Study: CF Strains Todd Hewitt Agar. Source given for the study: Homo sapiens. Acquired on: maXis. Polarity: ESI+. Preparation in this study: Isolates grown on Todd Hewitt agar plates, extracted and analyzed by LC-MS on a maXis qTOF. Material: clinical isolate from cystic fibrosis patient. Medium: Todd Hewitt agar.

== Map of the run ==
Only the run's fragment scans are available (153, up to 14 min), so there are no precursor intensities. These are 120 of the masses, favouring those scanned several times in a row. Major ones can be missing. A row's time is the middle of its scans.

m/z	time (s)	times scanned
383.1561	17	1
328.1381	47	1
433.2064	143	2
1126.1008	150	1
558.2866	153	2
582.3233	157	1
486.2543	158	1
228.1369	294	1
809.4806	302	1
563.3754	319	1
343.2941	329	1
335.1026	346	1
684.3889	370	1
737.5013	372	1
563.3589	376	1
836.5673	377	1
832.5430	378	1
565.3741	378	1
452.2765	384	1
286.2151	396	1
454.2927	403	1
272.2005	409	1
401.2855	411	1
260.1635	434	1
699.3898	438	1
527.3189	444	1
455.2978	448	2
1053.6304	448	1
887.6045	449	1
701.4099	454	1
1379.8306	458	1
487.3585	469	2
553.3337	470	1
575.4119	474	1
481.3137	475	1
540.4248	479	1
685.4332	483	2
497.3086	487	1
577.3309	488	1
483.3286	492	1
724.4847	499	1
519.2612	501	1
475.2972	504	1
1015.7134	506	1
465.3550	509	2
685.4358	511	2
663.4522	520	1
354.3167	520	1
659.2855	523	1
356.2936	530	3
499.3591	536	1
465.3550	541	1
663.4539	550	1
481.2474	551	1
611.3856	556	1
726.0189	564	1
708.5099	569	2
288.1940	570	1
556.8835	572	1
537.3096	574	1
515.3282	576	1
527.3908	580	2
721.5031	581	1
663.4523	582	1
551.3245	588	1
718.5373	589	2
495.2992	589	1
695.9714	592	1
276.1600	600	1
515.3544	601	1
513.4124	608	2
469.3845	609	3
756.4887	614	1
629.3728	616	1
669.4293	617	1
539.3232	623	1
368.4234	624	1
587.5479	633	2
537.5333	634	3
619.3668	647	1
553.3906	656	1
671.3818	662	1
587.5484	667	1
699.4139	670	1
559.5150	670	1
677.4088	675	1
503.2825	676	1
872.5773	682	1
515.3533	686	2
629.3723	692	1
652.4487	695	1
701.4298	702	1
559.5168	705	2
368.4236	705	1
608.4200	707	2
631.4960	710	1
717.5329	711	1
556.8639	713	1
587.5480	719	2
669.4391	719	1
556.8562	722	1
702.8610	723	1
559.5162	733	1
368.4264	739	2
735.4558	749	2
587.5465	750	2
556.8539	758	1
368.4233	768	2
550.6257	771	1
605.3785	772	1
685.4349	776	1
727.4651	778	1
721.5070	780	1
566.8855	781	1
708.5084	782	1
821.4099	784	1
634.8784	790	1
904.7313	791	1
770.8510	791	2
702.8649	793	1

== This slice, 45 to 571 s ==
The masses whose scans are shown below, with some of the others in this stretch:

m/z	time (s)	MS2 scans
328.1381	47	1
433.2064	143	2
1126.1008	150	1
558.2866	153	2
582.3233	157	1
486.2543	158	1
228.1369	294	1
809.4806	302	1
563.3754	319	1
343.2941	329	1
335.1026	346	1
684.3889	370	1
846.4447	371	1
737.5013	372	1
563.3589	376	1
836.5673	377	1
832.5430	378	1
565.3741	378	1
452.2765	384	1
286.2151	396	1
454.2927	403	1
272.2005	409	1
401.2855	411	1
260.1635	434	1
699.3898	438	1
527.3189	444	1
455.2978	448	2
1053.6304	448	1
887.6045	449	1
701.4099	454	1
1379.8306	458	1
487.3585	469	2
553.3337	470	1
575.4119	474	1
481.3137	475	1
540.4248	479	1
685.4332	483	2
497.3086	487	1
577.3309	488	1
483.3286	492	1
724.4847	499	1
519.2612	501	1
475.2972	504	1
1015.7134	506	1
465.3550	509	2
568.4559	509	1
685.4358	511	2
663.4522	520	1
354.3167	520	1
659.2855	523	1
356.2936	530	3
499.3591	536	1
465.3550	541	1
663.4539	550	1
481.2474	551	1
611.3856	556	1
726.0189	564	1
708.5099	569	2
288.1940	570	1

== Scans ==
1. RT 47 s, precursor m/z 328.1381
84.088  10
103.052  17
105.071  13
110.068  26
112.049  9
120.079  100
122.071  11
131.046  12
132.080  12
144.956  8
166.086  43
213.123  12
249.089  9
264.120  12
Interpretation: C15H22NO7+; most likely C15H21NO7 as [M+H]+. No structure assigned. (p = 0.90). Likely class: Carboxylic acids and derivatives. A better scan would help confirm this.
Peak formulas, by exact mass: 264.120: C14H18NO4+ (CH2O2 + H2O lost) | 166.086: C9H12NO2+ | 132.080: C9H10N+ | 120.079: C8H10N+

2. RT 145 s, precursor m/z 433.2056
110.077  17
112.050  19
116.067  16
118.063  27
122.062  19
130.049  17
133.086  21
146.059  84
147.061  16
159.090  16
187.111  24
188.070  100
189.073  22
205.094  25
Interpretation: C21H29N4O6+; most likely C21H28N4O6 as [M+H]+. No structure assigned. A better scan would help confirm this. (p = 0.72).
Peak formulas, by exact mass: 188.070: C11H10NO2+ | 187.111: C13H15O+ | 146.059: C9H8NO+ | 130.049: C5H8NO3+ | 112.050: C4H6N3O+
Possible structures for C21H28N4O6 [M+H]+ (probability): CC(C)C(NC(=O)C(N)CCC(=O)NC(Cc1c[nH]c2ccccc12)C(=O)O)C(=O)O (in silico): 0.04 | CC(C)C(NC(=O)C(N)CCC(=O)O)C(=O)NC(Cc1c[nH]c2ccccc12)C(=O)O: 0.03 | CC(C)(C)OC(=O)NC(CCC(=O)NC(Cc1c[nH]c2ccccc12)C(=O)O)C(N)=O: 0.03 | other: 0.90

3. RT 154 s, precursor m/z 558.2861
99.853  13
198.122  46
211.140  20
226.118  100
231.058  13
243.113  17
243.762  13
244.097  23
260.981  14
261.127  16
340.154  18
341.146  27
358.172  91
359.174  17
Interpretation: C23H40N7O9+; most likely C23H39N7O9 as [M+H]+. No structure assigned. (p = 0.84). Likely class: Polypeptides. A better scan would help confirm this.
Peak formulas, by exact mass: 358.172: C14H24N5O6+ | 341.146: C14H21N4O6+ | 244.097: C14H14NO3+ | 243.113: C14H15N2O2+ | 226.118: C10H16N3O3+ | 211.140: C6H19N4O4+
Possible structures for C23H39N7O9 [M+H]+ (probability): CC(C)CC(NC(=O)C(N)CO)C(=O)N1CCCC1C(=O)NC(CCC(N)=O)C(=O)NC(CC(N)=O)C(=O)O: 0.13 | CCC(C)C(NC(=O)C(N)CO)C(=O)N1CCCC1C(=O)NC(CCC(N)=O)C(=O)NC(CC(N)=O)C(=O)O (in silico): 0.07 | other: 0.80

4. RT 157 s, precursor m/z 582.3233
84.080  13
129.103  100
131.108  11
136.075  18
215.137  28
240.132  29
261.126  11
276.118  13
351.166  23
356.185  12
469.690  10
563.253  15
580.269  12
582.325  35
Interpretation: C26H44N7O8+; most likely C26H43N7O8 as [M+H]+. No structure assigned. A better scan would help confirm this. (p = 0.73).
Peak formulas, by exact mass: 582.325: C26H44N7O8+ (precursor) | 351.166: C16H23N4O5+ | 261.126: C19H17O+ | 136.075: C8H10NO+ | 129.103: C6H13N2O+ | 84.080: C5H10N+

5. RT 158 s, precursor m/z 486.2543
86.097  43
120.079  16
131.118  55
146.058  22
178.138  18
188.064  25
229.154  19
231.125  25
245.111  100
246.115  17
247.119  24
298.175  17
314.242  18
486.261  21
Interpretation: Fragments with one fitting formula: 131.118 C6H15N2O+, 86.097 C5H12N+. No confident formula. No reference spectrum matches.

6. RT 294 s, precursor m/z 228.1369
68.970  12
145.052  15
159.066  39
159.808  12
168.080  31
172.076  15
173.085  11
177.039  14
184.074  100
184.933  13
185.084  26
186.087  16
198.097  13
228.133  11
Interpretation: Ranked ion formulas (unconfirmed): C15H18NO+, score 0.68. If right, neutral C15H17NO, [M+H]+. If C15H18NO+: peaks explained: 172.076 C11H10NO+, 168.080 C12H10N+. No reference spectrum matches.

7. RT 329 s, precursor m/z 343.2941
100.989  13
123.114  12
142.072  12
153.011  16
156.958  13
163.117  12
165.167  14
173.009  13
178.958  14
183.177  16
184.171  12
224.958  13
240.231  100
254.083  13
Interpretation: Best ion formula, uncertain: C19H39N2O3+. Much of the strong signal is not assigned to this ion.

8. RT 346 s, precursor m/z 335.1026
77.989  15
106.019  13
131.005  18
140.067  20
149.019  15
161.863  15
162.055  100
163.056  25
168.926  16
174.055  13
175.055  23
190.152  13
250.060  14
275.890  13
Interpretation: Best ion formula, uncertain: C19H15N2O4+. Much of the strong signal is not assigned to this ion.

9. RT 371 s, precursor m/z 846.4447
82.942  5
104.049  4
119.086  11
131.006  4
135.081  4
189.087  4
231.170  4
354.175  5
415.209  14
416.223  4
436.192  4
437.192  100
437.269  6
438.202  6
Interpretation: Best ion formula, uncertain: C48H64NO12+. Another ion of the same compound would help confirm this. (p = 0.70).
Peak formulas, by exact mass: 437.269: C28H37O4+ | 415.209: C24H31O6+ | 354.175: C14H28NO9+ | 119.086: C9H11+ | 104.049: C7H6N+

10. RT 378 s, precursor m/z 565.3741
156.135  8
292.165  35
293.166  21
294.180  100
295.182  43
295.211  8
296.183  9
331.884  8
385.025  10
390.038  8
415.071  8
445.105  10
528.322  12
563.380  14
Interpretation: Best ion formula, uncertain: C36H50N2NaO2+. Another ion of the same compound would help confirm this. (p = 0.80).
Peak formulas, by exact mass: 294.180: C18H25NNaO+ | 293.166: C19H21N2O+ | 292.165: C18H23NNaO+

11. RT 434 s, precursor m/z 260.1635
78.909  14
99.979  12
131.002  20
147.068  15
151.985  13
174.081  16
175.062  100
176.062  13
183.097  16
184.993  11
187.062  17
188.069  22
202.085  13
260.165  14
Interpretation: C16H22NO2+; most likely C16H21NO2 as [M+H]+. No structure assigned.

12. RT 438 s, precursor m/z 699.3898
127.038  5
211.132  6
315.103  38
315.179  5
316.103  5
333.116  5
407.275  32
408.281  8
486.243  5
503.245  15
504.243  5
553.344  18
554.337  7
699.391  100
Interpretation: C34H60NaO13+; most likely C34H60O13 as [M+Na]+. No structure assigned. (p = 0.92). Likely class: Fatty Acyls. A better scan would help confirm this.
Peak formulas, by exact mass: 699.391: C34H60NaO13+ (precursor) | 211.132: C12H19O3+ | 127.038: C6H7O3+
Possible structures for C34H60O13 [M+Na]+ (probability): CCCCCCCC=CC(CC(=O)O)OC(=O)CC(CCCCCCC)OC1OC(C)C(O)C(O)C1OC1OC(C)C(O)C(O)C1O (in silico): 0.11 | other: 0.89

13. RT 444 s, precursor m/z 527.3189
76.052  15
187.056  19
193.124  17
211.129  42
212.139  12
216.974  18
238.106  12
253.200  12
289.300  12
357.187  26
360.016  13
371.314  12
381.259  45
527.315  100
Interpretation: Tentatively Rha-C10-C10, CCCCCCCC(CC(=O)O)OC(=O)CC(CCCCCCC)OC1OC(C)C(O)C(O)C1O or a related isomer (C26H48O9, [M+Na]+).

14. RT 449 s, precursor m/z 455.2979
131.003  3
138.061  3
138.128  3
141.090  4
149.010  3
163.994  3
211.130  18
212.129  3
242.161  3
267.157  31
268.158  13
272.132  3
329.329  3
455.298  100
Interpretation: Best ion formula, uncertain: C23H44NaO7+. A better scan would help confirm this. (p = 0.78).
Peak formulas, by exact mass: 455.298: C23H44NaO7+ (precursor) | 267.157: C13H24NaO4+ | 211.130: C10H20NaO3+ | 141.090: C8H13O2+

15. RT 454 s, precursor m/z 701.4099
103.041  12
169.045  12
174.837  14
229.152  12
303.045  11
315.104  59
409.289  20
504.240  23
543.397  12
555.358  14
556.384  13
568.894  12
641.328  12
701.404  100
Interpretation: Composition C34H62NaO13+; not identified further. A better scan would help confirm this.

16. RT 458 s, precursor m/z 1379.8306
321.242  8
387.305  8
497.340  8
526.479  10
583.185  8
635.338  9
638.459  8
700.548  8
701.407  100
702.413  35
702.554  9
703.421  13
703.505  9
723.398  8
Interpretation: Best ion formula, uncertain: C68H124NaO26+. Another ion of the same compound would help confirm this. Much of the strong signal is not assigned to this ion.

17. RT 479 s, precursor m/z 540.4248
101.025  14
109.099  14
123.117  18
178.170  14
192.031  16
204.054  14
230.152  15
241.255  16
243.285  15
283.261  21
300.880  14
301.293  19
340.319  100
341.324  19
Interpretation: Best ion formula, uncertain: C31H58NO6+.

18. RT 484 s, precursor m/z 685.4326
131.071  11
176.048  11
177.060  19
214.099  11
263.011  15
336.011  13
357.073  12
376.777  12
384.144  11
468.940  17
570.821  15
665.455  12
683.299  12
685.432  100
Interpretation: Composition C42H63NaO4P+; not identified further. Another ion of the same compound would help confirm this.

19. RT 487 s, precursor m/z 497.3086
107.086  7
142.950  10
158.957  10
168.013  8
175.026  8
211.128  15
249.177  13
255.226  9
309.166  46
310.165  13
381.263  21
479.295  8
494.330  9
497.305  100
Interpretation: Mass differences fit H2O to 479.295. Fragments with one fitting formula: 107.086 C8H11+. No confident formula. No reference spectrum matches.

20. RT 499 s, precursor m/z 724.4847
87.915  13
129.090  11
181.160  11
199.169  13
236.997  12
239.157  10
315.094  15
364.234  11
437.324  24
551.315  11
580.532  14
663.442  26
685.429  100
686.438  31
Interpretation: Best ion formula, uncertain: C36H70NO13+. Another ion of the same compound would help confirm this. Much of the strong signal is not assigned to this ion.

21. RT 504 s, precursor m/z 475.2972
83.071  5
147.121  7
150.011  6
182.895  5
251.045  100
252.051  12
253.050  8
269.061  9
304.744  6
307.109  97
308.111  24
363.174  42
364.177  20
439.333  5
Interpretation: Best ion formula, uncertain: C28H44O4P+. A better scan would help confirm this. (p = 0.81).
Peak formulas, by exact mass: 363.174: C20H28O4P+ | 307.109: C16H20O4P+ | 251.045: C12H12O4P+
Possible structures for C28H43O4P [M+H]+ (probability): bis(4-tert-butylphenyl) 2-ethylhexyl phosphate, CCCCC(CC)COP(=O)(Oc1ccc(C(C)(C)C)cc1)Oc1ccc(C(C)(C)C)cc1: 0.15 | CC(C)(C)CC(C)(C)c1ccc(OP(=O)(O)Oc2ccc(C(C)(C)CC(C)(C)C)cc2)cc1: 0.13 | bis(2,4-ditert-butylphenyl) hydrogen phosphate, CC(C)(C)c1ccc(OP(=O)(O)Oc2ccc(C(C)(C)C)cc2C(C)(C)C)c(C(C)(C)C)c1: 0.07 | bis(4-octylphenyl) hydrogen phosphate, CCCCCCCCc1ccc(OP(=O)(O)Oc2ccc(CCCCCCCC)cc2)cc1: 0.04 | other: 0.61

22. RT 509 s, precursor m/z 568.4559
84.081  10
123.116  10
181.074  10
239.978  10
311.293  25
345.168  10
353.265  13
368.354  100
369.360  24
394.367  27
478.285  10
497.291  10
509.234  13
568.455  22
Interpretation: C33H62NO6+; most likely C33H61NO6 as [M+H]+. No structure assigned. A better scan would help confirm this. (p = 0.82).
Peak formulas, by exact mass: 568.455: C33H62NO6+ (precursor) | 394.367: C25H48NO2+ | 368.354: C23H46NO2+ | 353.265: C21H37O4+ | 311.293: C20H39O2+ | 123.116: C9H15+ | 84.081: C5H10N+
Possible structures for C33H61NO6 [M+H]+ (probability): CCCCCCCCCCCCCCCCCC(=O)OCCN1C(C)(C)CC(OC(=O)CCC(=O)O)CC1(C)C (in silico): 0.18 | other: 0.82

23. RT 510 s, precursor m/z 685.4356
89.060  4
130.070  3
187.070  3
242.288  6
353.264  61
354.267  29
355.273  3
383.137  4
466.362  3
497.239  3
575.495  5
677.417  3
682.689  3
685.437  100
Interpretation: Best ion formula, uncertain: C42H63NaO4P+. Another ion of the same compound would help confirm this.

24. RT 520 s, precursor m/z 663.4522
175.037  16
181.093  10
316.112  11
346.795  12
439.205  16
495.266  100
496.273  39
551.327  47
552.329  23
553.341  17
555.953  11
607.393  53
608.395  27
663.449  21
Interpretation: [M+H]+ of C42H63O4P; best candidate, uncertain: Tris(2,4-di-tert-butylphenyl)phosphate, CC(C)(C)c1ccc(OP(=O)(Oc2ccc(C(C)(C)C)cc2C(C)(C)C)Oc2ccc(C(C)(C)C)cc2C(C)(C)C)c(C(C)(C)C)c1. (p = 0.52).
Peak formulas, by exact mass: 663.449: C42H64O4P+ (precursor) | 607.393: C38H56O4P+ (C4H8 lost) | 553.341: C34H50O4P+ | 551.327: C34H48O4P+ | 495.266: C30H40O4P+ | 439.205: C26H32O4P+
Possible structures for C42H63O4P [M+H]+ (probability): Tris(2,4-di-tert-butylphenyl)phosphate, CC(C)(C)c1ccc(OP(=O)(Oc2ccc(C(C)(C)C)cc2C(C)(C)C)Oc2ccc(C(C)(C)C)cc2C(C)(C)C)c(C(C)(C)C)c1: 0.52 | tris(2,6-ditert-butylphenyl) phosphate, CC(C)(C)c1cccc(C(C)(C)C)c1OP(=O)(Oc1c(C(C)(C)C)cccc1C(C)(C)C)Oc1c(C(C)(C)C)cccc1C(C)(C)C: 0.07 | tris(3,4-ditert-butylphenyl) phosphate, CC(C)(C)c1ccc(OP(=O)(Oc2ccc(C(C)(C)C)c(C(C)(C)C)c2)Oc2ccc(C(C)(C)C)c(C(C)(C)C)c2)cc1C(C)(C)C: 0.05 | tris(2,5-ditert-butylphenyl) phosphate, CC(C)(C)c1ccc(C(C)(C)C)c(OP(=O)(Oc2cc(C(C)(C)C)ccc2C(C)(C)C)Oc2cc(C(C)(C)C)ccc2C(C)(C)C)c1: 0.04 | other: 0.32

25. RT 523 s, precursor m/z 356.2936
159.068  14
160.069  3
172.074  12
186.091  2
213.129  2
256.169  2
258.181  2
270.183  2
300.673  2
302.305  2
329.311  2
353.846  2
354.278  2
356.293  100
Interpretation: C24H38NO+; most likely C24H37NO as [M+H]+. No structure assigned. (p = 0.80).
Peak formulas, by exact mass: 356.293: C24H38NO+ (precursor) | 270.183: C18H24NO+ (C6H14 lost) | 256.169: C17H22NO+ | 186.091: C12H12NO+ | 172.074: C11H10NO+
Possible structures for C24H37NO [M+H]+ (probability): 1-methyl-2-tetradecylquinolin-4-one, CCCCCCCCCCCCCCc1cc(=O)c2ccccc2n1C: 0.04 | 3-pentadecyl-2H-isoquinolin-1-one, CCCCCCCCCCCCCCCc1cc2ccccc2c(=O)[nH]1: 0.04 | 3-pentadecyl-1H-quinolin-2-one, CCCCCCCCCCCCCCCc1cc2ccccc2[nH]c1=O: 0.03 | other: 0.89

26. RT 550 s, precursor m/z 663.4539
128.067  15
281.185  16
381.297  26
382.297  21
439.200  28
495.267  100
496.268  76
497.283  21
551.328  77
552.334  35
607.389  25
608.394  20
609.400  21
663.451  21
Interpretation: [M+H]+ of C42H63O4P; best candidate, uncertain: Tris(2,4-di-tert-butylphenyl)phosphate, CC(C)(C)c1ccc(OP(=O)(Oc2ccc(C(C)(C)C)cc2C(C)(C)C)Oc2ccc(C(C)(C)C)cc2C(C)(C)C)c(C(C)(C)C)c1. (p = 0.52).
Peak formulas, by exact mass: 663.451: C42H64O4P+ (precursor) | 609.400: C38H58O4P+ (C4H6 lost) | 607.389: C38H56O4P+ (C4H8 lost) | 551.328: C34H48O4P+ | 497.283: C30H42O4P+ | 495.267: C30H40O4P+ | 439.200: C26H32O4P+ | 281.185: C13H30O4P+
Possible structures for C42H63O4P [M+H]+ (probability): Tris(2,4-di-tert-butylphenyl)phosphate, CC(C)(C)c1ccc(OP(=O)(Oc2ccc(C(C)(C)C)cc2C(C)(C)C)Oc2ccc(C(C)(C)C)cc2C(C)(C)C)c(C(C)(C)C)c1: 0.52 | tris(2,6-ditert-butylphenyl) phosphate, CC(C)(C)c1cccc(C(C)(C)C)c1OP(=O)(Oc1c(C(C)(C)C)cccc1C(C)(C)C)Oc1c(C(C)(C)C)cccc1C(C)(C)C: 0.04 | tris(2,5-ditert-butylphenyl) phosphate, CC(C)(C)c1ccc(C(C)(C)C)c(OP(=O)(Oc2cc(C(C)(C)C)ccc2C(C)(C)C)Oc2cc(C(C)(C)C)ccc2C(C)(C)C)c1: 0.04 | tris(3,4-ditert-butylphenyl) phosphate, CC(C)(C)c1ccc(OP(=O)(Oc2ccc(C(C)(C)C)c(C(C)(C)C)c2)Oc2ccc(C(C)(C)C)c(C(C)(C)C)c2)cc1C(C)(C)C: 0.04 | tris(3,5-ditert-butylphenyl) phosphate, CC(C)(C)c1cc(OP(=O)(Oc2cc(C(C)(C)C)cc(C(C)(C)C)c2)Oc2cc(C(C)(C)C)cc(C(C)(C)C)c2)cc(C(C)(C)C)c1: 0.04 | other: 0.32

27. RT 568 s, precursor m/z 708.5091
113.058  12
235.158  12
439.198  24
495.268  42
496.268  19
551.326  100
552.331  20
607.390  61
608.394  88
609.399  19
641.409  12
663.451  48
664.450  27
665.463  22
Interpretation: Mass differences fit C2H7N to 663.451. No confident formula. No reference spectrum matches.

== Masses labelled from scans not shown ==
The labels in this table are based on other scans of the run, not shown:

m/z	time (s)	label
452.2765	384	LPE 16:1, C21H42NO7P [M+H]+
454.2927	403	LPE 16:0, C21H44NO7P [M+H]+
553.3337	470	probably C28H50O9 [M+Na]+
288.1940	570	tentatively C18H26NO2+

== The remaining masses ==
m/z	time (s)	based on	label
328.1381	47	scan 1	probably C15H21NO7 [M+H]+
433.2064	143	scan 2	probably C21H28N4O6 [M+H]+
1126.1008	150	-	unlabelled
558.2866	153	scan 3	probably C23H39N7O9 [M+H]+
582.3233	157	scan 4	probably C26H43N7O8 [M+H]+
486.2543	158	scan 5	unlabelled
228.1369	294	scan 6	unlabelled
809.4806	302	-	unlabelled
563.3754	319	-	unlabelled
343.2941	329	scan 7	tentatively C19H39N2O3+ (the spectrum may be mixed)
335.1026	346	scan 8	tentatively C19H15N2O4+ (the spectrum may be mixed)
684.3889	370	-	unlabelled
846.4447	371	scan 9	tentatively C48H64NO12+
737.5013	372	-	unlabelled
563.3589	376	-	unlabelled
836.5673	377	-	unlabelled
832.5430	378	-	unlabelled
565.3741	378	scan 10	tentatively C36H50N2NaO2+
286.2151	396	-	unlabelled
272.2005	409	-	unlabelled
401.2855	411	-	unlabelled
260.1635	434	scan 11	probably C16H21NO2 [M+H]+
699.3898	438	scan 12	probably C34H60O13 [M+Na]+
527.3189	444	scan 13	tentatively Rha-C10-C10 or an isomer, C26H48O9 [M+Na]+
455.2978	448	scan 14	tentatively C23H44NaO7+
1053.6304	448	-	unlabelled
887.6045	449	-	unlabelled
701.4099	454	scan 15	probably C34H62NaO13+
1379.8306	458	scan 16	tentatively C68H124NaO26+ (the spectrum may be mixed)
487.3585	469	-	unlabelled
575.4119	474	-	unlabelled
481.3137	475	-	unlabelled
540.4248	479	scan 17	tentatively C31H58NO6+
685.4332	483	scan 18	probably C42H63NaO4P+
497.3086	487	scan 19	unlabelled
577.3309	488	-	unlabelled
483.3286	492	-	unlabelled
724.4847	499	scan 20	tentatively C36H70NO13+ (the spectrum may be mixed)
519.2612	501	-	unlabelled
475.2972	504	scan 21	tentatively C28H44O4P+
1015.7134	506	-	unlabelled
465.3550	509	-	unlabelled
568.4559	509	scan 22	probably C33H61NO6 [M+H]+
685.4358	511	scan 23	tentatively C42H63NaO4P+
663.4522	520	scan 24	tentatively Tris(2,4-di-tert-butylphenyl)phosphate, C42H63O4P [M+H]+, usually a lab contaminant
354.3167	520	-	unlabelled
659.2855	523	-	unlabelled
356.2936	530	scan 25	probably C24H37NO [M+H]+
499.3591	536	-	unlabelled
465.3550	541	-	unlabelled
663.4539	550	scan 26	tentatively Tris(2,4-di-tert-butylphenyl)phosphate, C42H63O4P [M+H]+, usually a lab contaminant
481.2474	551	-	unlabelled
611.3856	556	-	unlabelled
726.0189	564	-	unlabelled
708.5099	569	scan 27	unlabelled